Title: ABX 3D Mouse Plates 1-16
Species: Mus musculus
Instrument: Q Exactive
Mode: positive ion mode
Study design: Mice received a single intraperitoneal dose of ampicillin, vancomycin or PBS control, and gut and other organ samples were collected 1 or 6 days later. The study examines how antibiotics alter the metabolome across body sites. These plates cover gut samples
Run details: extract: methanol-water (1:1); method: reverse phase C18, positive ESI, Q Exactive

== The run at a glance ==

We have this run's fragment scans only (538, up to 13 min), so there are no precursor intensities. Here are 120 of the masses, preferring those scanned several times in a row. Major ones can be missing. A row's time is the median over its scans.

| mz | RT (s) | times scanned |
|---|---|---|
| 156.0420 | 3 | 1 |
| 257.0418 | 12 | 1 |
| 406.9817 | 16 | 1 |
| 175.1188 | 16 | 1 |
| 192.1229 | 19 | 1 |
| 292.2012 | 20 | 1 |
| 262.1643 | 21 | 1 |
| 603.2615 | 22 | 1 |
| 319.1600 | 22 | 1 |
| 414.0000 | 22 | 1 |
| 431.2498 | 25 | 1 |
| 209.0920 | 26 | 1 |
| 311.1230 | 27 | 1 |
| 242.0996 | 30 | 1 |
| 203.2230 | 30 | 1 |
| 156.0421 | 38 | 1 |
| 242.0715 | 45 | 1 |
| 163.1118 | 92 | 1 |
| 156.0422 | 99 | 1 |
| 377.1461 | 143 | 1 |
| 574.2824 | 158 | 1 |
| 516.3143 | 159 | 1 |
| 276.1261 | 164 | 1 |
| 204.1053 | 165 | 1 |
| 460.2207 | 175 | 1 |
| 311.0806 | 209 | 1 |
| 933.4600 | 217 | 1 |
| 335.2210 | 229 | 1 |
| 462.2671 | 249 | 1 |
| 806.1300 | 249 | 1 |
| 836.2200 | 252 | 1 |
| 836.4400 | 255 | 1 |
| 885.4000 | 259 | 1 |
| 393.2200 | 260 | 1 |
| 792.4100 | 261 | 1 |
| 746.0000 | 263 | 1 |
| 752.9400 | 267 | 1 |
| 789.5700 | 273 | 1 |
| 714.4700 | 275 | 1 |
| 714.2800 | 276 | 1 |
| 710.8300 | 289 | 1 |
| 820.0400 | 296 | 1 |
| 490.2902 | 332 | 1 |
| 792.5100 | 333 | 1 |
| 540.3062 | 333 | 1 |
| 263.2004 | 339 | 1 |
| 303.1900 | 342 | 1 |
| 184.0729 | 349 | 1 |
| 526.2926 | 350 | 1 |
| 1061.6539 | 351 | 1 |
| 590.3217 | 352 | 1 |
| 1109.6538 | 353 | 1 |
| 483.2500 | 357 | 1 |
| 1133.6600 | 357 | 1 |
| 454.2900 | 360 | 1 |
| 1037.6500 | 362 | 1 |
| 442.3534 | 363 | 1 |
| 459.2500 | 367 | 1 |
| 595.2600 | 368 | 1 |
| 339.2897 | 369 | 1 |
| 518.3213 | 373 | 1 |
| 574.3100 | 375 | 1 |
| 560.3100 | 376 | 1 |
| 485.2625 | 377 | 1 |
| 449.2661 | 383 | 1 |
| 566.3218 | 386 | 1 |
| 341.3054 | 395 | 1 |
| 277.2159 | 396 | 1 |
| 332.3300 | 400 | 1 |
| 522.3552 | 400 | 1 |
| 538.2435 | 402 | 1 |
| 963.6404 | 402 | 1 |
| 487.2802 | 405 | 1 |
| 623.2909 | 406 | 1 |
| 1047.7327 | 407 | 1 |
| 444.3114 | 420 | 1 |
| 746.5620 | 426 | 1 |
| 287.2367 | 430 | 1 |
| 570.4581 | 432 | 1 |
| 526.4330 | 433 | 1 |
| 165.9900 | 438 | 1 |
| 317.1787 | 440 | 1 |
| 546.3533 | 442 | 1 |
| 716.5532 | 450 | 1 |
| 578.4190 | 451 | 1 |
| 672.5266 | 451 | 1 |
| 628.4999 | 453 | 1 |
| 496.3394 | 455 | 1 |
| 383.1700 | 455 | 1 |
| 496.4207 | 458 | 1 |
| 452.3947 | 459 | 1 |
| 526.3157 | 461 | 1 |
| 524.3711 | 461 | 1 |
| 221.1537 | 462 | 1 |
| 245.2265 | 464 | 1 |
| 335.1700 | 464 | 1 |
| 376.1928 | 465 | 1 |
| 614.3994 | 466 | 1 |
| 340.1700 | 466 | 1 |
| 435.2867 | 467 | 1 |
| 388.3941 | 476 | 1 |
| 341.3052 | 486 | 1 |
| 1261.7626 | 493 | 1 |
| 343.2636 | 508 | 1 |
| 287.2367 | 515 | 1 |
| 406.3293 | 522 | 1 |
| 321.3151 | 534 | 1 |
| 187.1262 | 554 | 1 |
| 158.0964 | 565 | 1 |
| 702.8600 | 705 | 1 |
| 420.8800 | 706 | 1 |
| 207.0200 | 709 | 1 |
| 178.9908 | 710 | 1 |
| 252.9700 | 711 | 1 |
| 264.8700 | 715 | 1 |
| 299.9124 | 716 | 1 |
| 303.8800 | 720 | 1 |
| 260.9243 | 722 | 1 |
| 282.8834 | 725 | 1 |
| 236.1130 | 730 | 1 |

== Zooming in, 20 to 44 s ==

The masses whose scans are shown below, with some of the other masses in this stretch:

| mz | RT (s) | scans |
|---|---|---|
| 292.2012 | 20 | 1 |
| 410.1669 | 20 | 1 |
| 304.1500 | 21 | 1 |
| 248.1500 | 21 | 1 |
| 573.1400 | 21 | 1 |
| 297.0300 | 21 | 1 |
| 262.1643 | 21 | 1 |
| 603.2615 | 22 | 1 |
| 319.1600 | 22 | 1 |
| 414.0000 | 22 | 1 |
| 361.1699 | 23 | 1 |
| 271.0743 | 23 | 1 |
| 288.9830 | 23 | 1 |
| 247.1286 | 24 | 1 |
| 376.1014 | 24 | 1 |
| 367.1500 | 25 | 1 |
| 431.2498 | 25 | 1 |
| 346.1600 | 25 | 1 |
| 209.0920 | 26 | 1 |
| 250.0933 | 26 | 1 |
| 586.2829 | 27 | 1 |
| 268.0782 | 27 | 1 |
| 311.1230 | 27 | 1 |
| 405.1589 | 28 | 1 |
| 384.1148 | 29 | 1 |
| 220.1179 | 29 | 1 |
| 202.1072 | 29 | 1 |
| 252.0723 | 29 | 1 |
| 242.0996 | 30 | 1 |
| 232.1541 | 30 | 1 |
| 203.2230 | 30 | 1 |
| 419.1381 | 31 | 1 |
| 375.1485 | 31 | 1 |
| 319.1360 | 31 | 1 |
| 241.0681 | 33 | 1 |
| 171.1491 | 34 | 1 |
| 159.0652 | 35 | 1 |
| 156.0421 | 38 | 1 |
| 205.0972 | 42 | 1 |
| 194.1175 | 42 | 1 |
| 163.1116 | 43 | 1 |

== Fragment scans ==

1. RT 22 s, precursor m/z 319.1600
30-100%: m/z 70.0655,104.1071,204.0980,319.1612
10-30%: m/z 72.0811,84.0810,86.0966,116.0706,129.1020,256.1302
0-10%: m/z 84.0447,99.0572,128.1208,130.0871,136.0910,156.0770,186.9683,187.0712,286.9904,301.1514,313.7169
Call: Likely formula C12H22N4O6 ([M+H]+, ion C12H23N4O6+). Estimated probability 0.84. Class: Carboxylic acids and derivatives.
Assigned peaks:
70.0655 C4H8N+
72.0811 C4H10N+
84.0447 C4H6NO+
84.0810 C5H10N+
86.0966 C5H12N+
104.1071 C5H14NO+
116.0706 C5H10NO2+
129.1020 C6H13N2O+ (loss of C6H10N2O5)
130.0871 C6H12NO2+ (loss of C6H11N3O4)
156.0770 C6H10N3O2+ (loss of C6H13NO4)
187.0712 C7H11N2O4+ (loss of C5H12N2O2)
204.0980 C7H14N3O4+ (loss of C5H9NO2)
256.1302 C11H18N3O4+ (loss of CH5NO2)
301.1514 C12H21N4O5+ (loss of H2O)
319.1612 C12H23N4O6+ (precursor)
Ranked candidates for C12H22N4O6 [M+H]+:
N=C(NCCCC(N)C(=O)O)NC(CCCC(=O)O)C(=O)O, p=0.06
Imidazolone A, NC(CCCN=C1NC(=O)C(CC(O)C(O)CO)N1)C(=O)O, p=0.04
other, p=0.90

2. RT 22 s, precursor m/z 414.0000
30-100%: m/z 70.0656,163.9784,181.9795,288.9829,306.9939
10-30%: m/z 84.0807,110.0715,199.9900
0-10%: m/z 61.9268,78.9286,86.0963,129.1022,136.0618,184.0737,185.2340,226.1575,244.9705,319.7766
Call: Low-mass fragments fit 136.0618 C5H6N5+, 129.1022 C6H13N2O+, 110.0715 C5H8N3+, 86.0963 C5H12N+, 84.0807 C5H10N+, 70.0656 C4H8N+.

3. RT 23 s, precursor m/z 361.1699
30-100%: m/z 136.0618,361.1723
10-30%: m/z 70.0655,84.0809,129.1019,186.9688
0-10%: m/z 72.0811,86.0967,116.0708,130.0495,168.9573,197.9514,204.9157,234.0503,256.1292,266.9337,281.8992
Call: Ion formula probably C14H25N4O7+. This scan alone may not settle the call.

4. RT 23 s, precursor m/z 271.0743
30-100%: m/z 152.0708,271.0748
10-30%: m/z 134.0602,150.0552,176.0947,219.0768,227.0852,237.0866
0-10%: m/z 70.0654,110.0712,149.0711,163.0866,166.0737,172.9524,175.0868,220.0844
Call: Tentatively Cc1ncc(CO)c(C2NC(C(=O)O)CS2)c1O (C11H14N2O4S, [M+H]+). Estimated probability 0.55. Class: Carboxylic acids and derivatives.
Assigned peaks:
134.0602 C8H8NO+ (loss of C3H7NO3S)
149.0711 C8H9N2O+ (loss of C3H6O3S)
150.0552 C8H8NO2+ (loss of C3H7NO2S)
152.0708 C8H10NO2+ (loss of C3H5NO2S)
163.0866 C9H11N2O+ (loss of C2H4O3S)
175.0868 C10H11N2O+ (loss of CH4O3S)
176.0947 C10H12N2O+•
219.0768 C11H11N2O3+
227.0852 C10H15N2O2S+ (loss of CO2)
237.0866 C11H13N2O4+ (loss of H2S)
271.0748 C11H15N2O4S+ (precursor)
Ranked candidates for C11H14N2O4S [M+H]+:
Cc1ncc(CO)c(C2NC(C(=O)O)CS2)c1O, p=0.55
Cc1ncc(CO)c(C=NC(CS)C(=O)O)c1O (in silico), p=0.07
other, p=0.38

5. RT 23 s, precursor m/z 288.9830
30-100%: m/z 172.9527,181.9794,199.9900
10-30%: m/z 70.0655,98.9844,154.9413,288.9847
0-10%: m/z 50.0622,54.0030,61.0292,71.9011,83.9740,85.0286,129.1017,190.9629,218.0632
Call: Low-mass fragments fit 85.0286 C4H5O2+, 70.0655 C4H8N+.

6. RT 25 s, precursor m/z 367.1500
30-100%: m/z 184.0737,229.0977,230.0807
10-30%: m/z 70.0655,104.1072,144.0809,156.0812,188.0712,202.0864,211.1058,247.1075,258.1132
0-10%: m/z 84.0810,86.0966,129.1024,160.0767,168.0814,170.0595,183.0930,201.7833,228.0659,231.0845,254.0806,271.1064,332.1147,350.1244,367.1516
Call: Tentative formulas, best first: C17H23N2O7+ 0.85. The first would be C17H22N2O7 as [M+H]+. Assuming C17H23N2O7+: assigned product ions: 350.1244 C17H20NO7+, 258.1132 C15H16NO3+, 254.0806 C15H12NO3+, 247.1075 C13H15N2O3+, 230.0807 C13H12NO3+, 229.0977 C13H13N2O2+, 202.0864 C12H12NO2+, 188.0712 C11H10NO2+, 170.0595 C11H8NO+, 168.0814 C12H10N+, 160.0767 C10H10NO+, 156.0812 C11H10N+, 144.0809 C10H10N+, 129.1024 C6H13N2O+, 104.1072 C5H14NO+, 86.0966 C5H12N+, 84.0810 C5H10N+, 70.0655 C4H8N+.

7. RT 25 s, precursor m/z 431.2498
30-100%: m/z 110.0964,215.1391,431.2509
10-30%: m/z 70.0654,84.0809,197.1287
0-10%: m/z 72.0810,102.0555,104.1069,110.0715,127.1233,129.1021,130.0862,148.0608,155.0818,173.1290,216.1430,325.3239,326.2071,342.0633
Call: Ion formula probably C19H35N4O7+. This spectrum alone may not be enough to confirm it. Estimated probability 0.68.
Assigned peaks:
70.0654 C4H8N+
72.0810 C4H10N+
84.0809 C5H10N+
110.0964 C7H12N+
129.1021 C6H13N2O+
130.0862 C6H12NO2+
173.1290 C8H17N2O2+
197.1287 C10H17N2O2+
215.1391 C10H19N2O3+
326.2071 C16H28N3O4+ (loss of C3H7NO3)
431.2509 C19H35N4O7+ (precursor)

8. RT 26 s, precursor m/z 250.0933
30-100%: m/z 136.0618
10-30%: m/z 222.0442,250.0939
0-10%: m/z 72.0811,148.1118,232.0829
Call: Composition C10H12N5O3+; not identified further. Estimated probability 1.00.
Assigned peaks:
136.0618 C5H6N5+ (loss of C5H6O3)
232.0829 C10H10N5O2+ (loss of H2O)
250.0939 C10H12N5O3+ (precursor)

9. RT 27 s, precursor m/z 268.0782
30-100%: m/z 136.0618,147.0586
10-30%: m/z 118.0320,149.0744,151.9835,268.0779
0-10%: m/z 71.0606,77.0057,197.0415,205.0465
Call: Likely formula C8H17N3O3S2 ([M+H]+, ion C8H18N3O3S2+). Estimated probability 0.96. Class: Carboxylic acids and derivatives.
Assigned peaks:
71.0606 C3H7N2+ (loss of C5H11NO3S2)
77.0057 C2H5OS+ (loss of C6H13N3O2S)
118.0320 C4H8NOS+ (loss of C4H10N2O2S)
147.0586 C5H11N2OS+ (loss of C3H7NO2S)
149.0744 C5H13N2OS+ (loss of C3H5NO2S)
151.9835 C3H6NO2S2+ (loss of C5H12N2O)
268.0779 C8H18N3O3S2+ (precursor)
Ranked candidates for C8H17N3O3S2 [M+H]+:
NCCC(=O)NCCSSCC(N)C(=O)O (in silico), p=0.21
other, p=0.79

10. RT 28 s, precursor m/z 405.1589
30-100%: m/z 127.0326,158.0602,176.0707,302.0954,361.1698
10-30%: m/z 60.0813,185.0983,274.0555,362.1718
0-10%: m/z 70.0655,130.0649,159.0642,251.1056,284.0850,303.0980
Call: Tentative formulas, best first: C19H25N4O4S+ 0.64. The first would be C19H24N4O4S as [M+H]+. Assuming C19H25N4O4S+: fragment formulas: 361.1698 C18H25N4O2S+, 302.0954 C15H16N3O2S+, 284.0850 C15H14N3OS+, 176.0707 C10H10NO2+, 158.0602 C10H8NO+, 130.0649 C9H8N+, 127.0326 C5H7N2S+, 60.0813 C3H10N+. Losses from the precursor: CO2 to 361.1698.

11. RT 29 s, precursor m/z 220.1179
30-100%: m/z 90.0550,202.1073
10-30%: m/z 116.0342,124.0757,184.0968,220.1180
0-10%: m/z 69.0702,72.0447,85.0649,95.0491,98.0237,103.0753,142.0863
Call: Level 2: pantothenic acid | C9H17NO5 | [M+H]+ | CC(C)(CO)C(O)C(=O)NCCC(=O)O.
Assigned peaks:
69.0702 C5H9+ (loss of C4H9NO5)
72.0447 C3H6NO+ (loss of C6H12O4)
85.0649 C5H9O+ (loss of C4H9NO4)
90.0550 C3H8NO2+ (loss of C6H10O3)
95.0491 C6H7O+
98.0237 C4H4NO2+
103.0753 C5H11O2+ (piece *C(O)C(C)(C)CO)
116.0342 C4H6NO3+ (piece *C(=O)NCCC(=O)O)
124.0757 C7H10NO+
142.0863 C7H12NO2+ (loss of C2H6O3)
184.0968 C9H14NO3+ (loss of 2 H2O)
202.1073 C9H16NO4+ (loss of H2O)
220.1180 C9H18NO5+ (precursor)

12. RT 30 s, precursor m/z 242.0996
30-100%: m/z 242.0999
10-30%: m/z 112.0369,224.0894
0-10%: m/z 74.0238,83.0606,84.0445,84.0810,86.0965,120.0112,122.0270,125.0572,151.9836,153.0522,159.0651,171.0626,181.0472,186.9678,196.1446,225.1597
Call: Comes out with scan 11, and together they fit one molecule, C9H17NO5, as [M+H]+ there and [M+Na]+ here. [M+Na]+ of C9H17NO5, probably pantothenic acid, CC(C)(CO)C(O)C(=O)NCCC(=O)O. Estimated probability 0.84. Class: Organooxygen compounds.
Assigned peaks:
74.0238 C2H4NO2+ (loss of C7H13NaO3)
84.0445 C4H6NO+ (loss of C5H11NaO4)
84.0810 C5H10N+ (loss of C4H7NaO5)
86.0965 C5H12N+ (loss of C4H5NaO5)
112.0369 C3H7NNaO2+ (loss of C6H10O3)
125.0572 C5H10NaO2+ (loss of C4H7NO3)
153.0522 C6H10NaO3+ (loss of C3H7NO2)
159.0651 C7H11O4+ (loss of C2H6NNaO)
171.0626 C6H12NaO4+ (loss of C3H5NO)
181.0472 C7H10NaO4+ (loss of C2H7NO)
224.0894 C9H15NNaO4+ (loss of H2O)
242.0999 C9H17NNaO5+ (precursor)
Ranked candidates for C9H17NO5 [M+Na]+:
pantothenic acid, CC(C)(CO)C(O)C(=O)NCCC(=O)O, p=0.84
other, p=0.16

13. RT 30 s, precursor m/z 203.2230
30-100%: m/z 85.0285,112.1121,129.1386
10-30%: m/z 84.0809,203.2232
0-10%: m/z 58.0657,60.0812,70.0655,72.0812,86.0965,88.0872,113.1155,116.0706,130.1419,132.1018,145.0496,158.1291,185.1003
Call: Best structure, with high confidence: Spermine, NCCCNCCCCNCCCN (C10H26N4, [M+H]+). Much of the strong signal is not assigned to this ion.

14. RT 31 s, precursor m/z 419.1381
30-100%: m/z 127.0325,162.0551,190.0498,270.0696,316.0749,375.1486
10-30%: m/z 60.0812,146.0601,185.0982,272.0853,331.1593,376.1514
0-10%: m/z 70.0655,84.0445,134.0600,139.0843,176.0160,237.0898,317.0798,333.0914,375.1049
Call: Tentative formulas, best first: C19H23N4O5S+ 0.72. The first would be C19H22N4O5S as [M+H]+. Assuming C19H23N4O5S+: fragments: 375.1486 C18H23N4O3S+, 333.0914 C16H17N2O4S+, 331.1593 C17H23N4OS+, 316.0749 C15H14N3O3S+, 272.0853 C14H14N3OS+, 270.0696 C14H12N3OS+, 190.0498 C10H8NO3+, 176.0160 C9H6NOS+, 162.0551 C9H8NO2+, 146.0601 C9H8NO+, 134.0600 C8H8NO+, 127.0325 C5H7N2S+, 84.0445 C4H6NO+, 70.0655 C4H8N+, 60.0812 C3H10N+. Losses from the precursor: CO2 to 375.1486.

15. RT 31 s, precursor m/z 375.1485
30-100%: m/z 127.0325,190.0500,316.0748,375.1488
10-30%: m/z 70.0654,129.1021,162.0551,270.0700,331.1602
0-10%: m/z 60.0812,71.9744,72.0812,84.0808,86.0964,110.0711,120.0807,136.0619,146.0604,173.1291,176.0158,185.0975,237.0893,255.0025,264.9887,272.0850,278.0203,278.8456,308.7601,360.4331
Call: Tentative formulas, best first: C18H23N4O3S+ 0.67. The first would be C18H22N4O3S as [M+H]+. Assuming C18H23N4O3S+: fragment formulas: 331.1602 C17H23N4OS+, 316.0748 C15H14N3O3S+, 272.0850 C14H14N3OS+, 270.0700 C14H12N3OS+, 190.0500 C10H8NO3+, 162.0551 C9H8NO2+, 146.0604 C9H8NO+, 129.1021 C6H13N2O+, 127.0325 C5H7N2S+, 110.0711 C5H8N3+, 86.0964 C5H12N+, 84.0808 C5H10N+, 72.0812 C4H10N+, 70.0654 C4H8N+, 60.0812 C3H10N+. Losses from the precursor: CO2 to 331.1602, C3H9N to 316.0748.

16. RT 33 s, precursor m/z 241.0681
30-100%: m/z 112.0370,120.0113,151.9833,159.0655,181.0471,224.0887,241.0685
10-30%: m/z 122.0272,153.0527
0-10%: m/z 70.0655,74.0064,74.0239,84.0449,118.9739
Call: Composition C9H14NaO6+; not identified further. This scan alone may not settle the call.

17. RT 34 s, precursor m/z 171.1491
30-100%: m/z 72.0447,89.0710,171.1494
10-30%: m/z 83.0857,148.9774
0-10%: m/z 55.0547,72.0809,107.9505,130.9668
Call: Likely formula C9H18N2O ([M+H]+, ion C9H19N2O+). Estimated probability 0.89.
Assigned peaks:
55.0547 C4H7+ (loss of C5H12N2O)
72.0447 C3H6NO+ (loss of C6H13N)
72.0809 C4H10N+ (loss of C5H9NO)
83.0857 C6H11+ (loss of C3H8N2O)
89.0710 C3H9N2O+ (loss of C6H10)
171.1494 C9H19N2O+ (precursor)
Ranked candidates for C9H18N2O [M+H]+:
3-Cyclohexyl-1,1-dimethylurea, CN(C)C(=O)NC1CCCCC1, p=0.28
other, p=0.72

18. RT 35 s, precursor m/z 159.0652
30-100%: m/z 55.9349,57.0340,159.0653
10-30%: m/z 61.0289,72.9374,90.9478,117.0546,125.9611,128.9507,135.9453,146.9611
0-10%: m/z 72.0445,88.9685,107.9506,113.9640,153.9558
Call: Ion formula probably C7H11O4+.

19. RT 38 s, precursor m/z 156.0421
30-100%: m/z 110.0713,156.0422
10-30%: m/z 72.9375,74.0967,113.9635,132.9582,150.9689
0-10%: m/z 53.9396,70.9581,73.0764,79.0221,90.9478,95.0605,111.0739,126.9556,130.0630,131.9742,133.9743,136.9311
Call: Reads as inorganic or metal-containing ion. This scan alone may not settle the call. Estimated probability 0.78.

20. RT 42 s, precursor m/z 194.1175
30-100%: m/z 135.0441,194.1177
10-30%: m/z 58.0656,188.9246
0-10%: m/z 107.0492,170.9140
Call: [M]+ of C11H16NO2; a weak lead is (4-carboxyphenyl)methyl-trimethylazanium, C[N+](C)(C)Cc1ccc(C(=O)O)cc1 or something close to it. Estimated probability 0.52. Class: Benzene and substituted derivatives.
Assigned peaks:
58.0656 C3H8N+ (loss of C8H8O2)
107.0492 C7H7O+ (loss of C4H9NO)
135.0441 C8H7O2+ (loss of C3H9N)
194.1177 C11H16NO2+ (precursor)
Ranked candidates for C11H16NO2 [M]+:
(4-carboxyphenyl)methyl-trimethylazanium, C[N+](C)(C)Cc1ccc(C(=O)O)cc1, p=0.43
(3-carboxyphenyl)methyl-trimethylazanium, C[N+](C)(C)Cc1cccc(C(=O)O)c1, p=0.03
other, p=0.54

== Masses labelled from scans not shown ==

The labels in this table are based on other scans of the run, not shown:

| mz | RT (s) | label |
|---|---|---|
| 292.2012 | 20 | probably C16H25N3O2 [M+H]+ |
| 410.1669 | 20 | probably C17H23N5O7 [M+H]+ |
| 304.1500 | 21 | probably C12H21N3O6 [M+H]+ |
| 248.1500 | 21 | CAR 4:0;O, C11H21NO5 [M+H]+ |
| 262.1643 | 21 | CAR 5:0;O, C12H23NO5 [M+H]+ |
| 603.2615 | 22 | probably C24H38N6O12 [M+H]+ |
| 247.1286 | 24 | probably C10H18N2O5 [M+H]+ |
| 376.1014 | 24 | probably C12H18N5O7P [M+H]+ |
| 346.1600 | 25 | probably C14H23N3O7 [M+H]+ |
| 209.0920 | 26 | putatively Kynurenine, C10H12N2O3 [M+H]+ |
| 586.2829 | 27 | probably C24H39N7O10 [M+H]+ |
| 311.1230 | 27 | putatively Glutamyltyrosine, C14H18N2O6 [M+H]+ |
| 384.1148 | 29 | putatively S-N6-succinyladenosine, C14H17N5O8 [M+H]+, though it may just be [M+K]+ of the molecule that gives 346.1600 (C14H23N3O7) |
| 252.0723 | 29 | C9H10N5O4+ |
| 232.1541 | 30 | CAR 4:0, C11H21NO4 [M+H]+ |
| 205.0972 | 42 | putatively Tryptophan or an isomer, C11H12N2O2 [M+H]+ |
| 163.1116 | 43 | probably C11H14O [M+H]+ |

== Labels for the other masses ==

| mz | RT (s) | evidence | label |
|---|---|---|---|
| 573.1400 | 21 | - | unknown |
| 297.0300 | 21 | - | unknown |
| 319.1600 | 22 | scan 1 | probably C12H22N4O6 [M+H]+ |
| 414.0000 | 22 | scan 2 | unknown |
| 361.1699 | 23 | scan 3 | tentatively C14H25N4O7+ |
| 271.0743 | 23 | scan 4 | tentatively Cc1ncc(CO)c(C2NC(C(=O)O)CS2)c1O, C11H14N2O4S [M+H]+ |
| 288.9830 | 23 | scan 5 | unknown |
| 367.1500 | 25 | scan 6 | unknown |
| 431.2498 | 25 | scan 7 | tentatively C19H35N4O7+ |
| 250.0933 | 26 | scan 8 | C10H12N5O3+ |
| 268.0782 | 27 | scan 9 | probably C8H17N3O3S2 [M+H]+ |
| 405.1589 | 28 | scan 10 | unknown |
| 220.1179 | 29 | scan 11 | putatively pantothenic acid, C9H17NO5 [M+H]+ |
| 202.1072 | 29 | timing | probably [M+H-H2O]+ of the molecule that gives 220.1179 (putatively pantothenic acid) |
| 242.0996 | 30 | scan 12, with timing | probably [M+Na]+ of the molecule that gives 220.1179 (putatively pantothenic acid) |
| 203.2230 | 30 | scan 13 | likely Spermine, C10H26N4 [M+H]+ (the spectrum may be mixed) |
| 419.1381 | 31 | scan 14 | unknown |
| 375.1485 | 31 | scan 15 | unknown |
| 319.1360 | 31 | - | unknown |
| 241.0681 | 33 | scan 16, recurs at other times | probably C9H14NaO6+ (perhaps background, or a peak's tail) |
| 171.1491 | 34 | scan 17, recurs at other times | probably C9H18N2O [M+H]+ (perhaps background, or a peak's tail) |
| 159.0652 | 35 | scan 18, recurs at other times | tentatively C7H11O4+ (perhaps background, or a peak's tail) |
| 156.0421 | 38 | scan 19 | probably an inorganic or metal-containing ion |
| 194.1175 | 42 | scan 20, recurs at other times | tentatively (4-carboxyphenyl)methyl-trimethylazanium or an isomer, C11H16NO2 [M]+, usually a lab contaminant (perhaps background, or a peak's tail) |

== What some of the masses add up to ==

- At 29 s, 3 masses probably come from one molecule, putatively pantothenic acid (C9H17NO5): 220.1179 [M+H]+, 242.0996 [M+Na]+ and 202.1072 [M+H-H2O]+.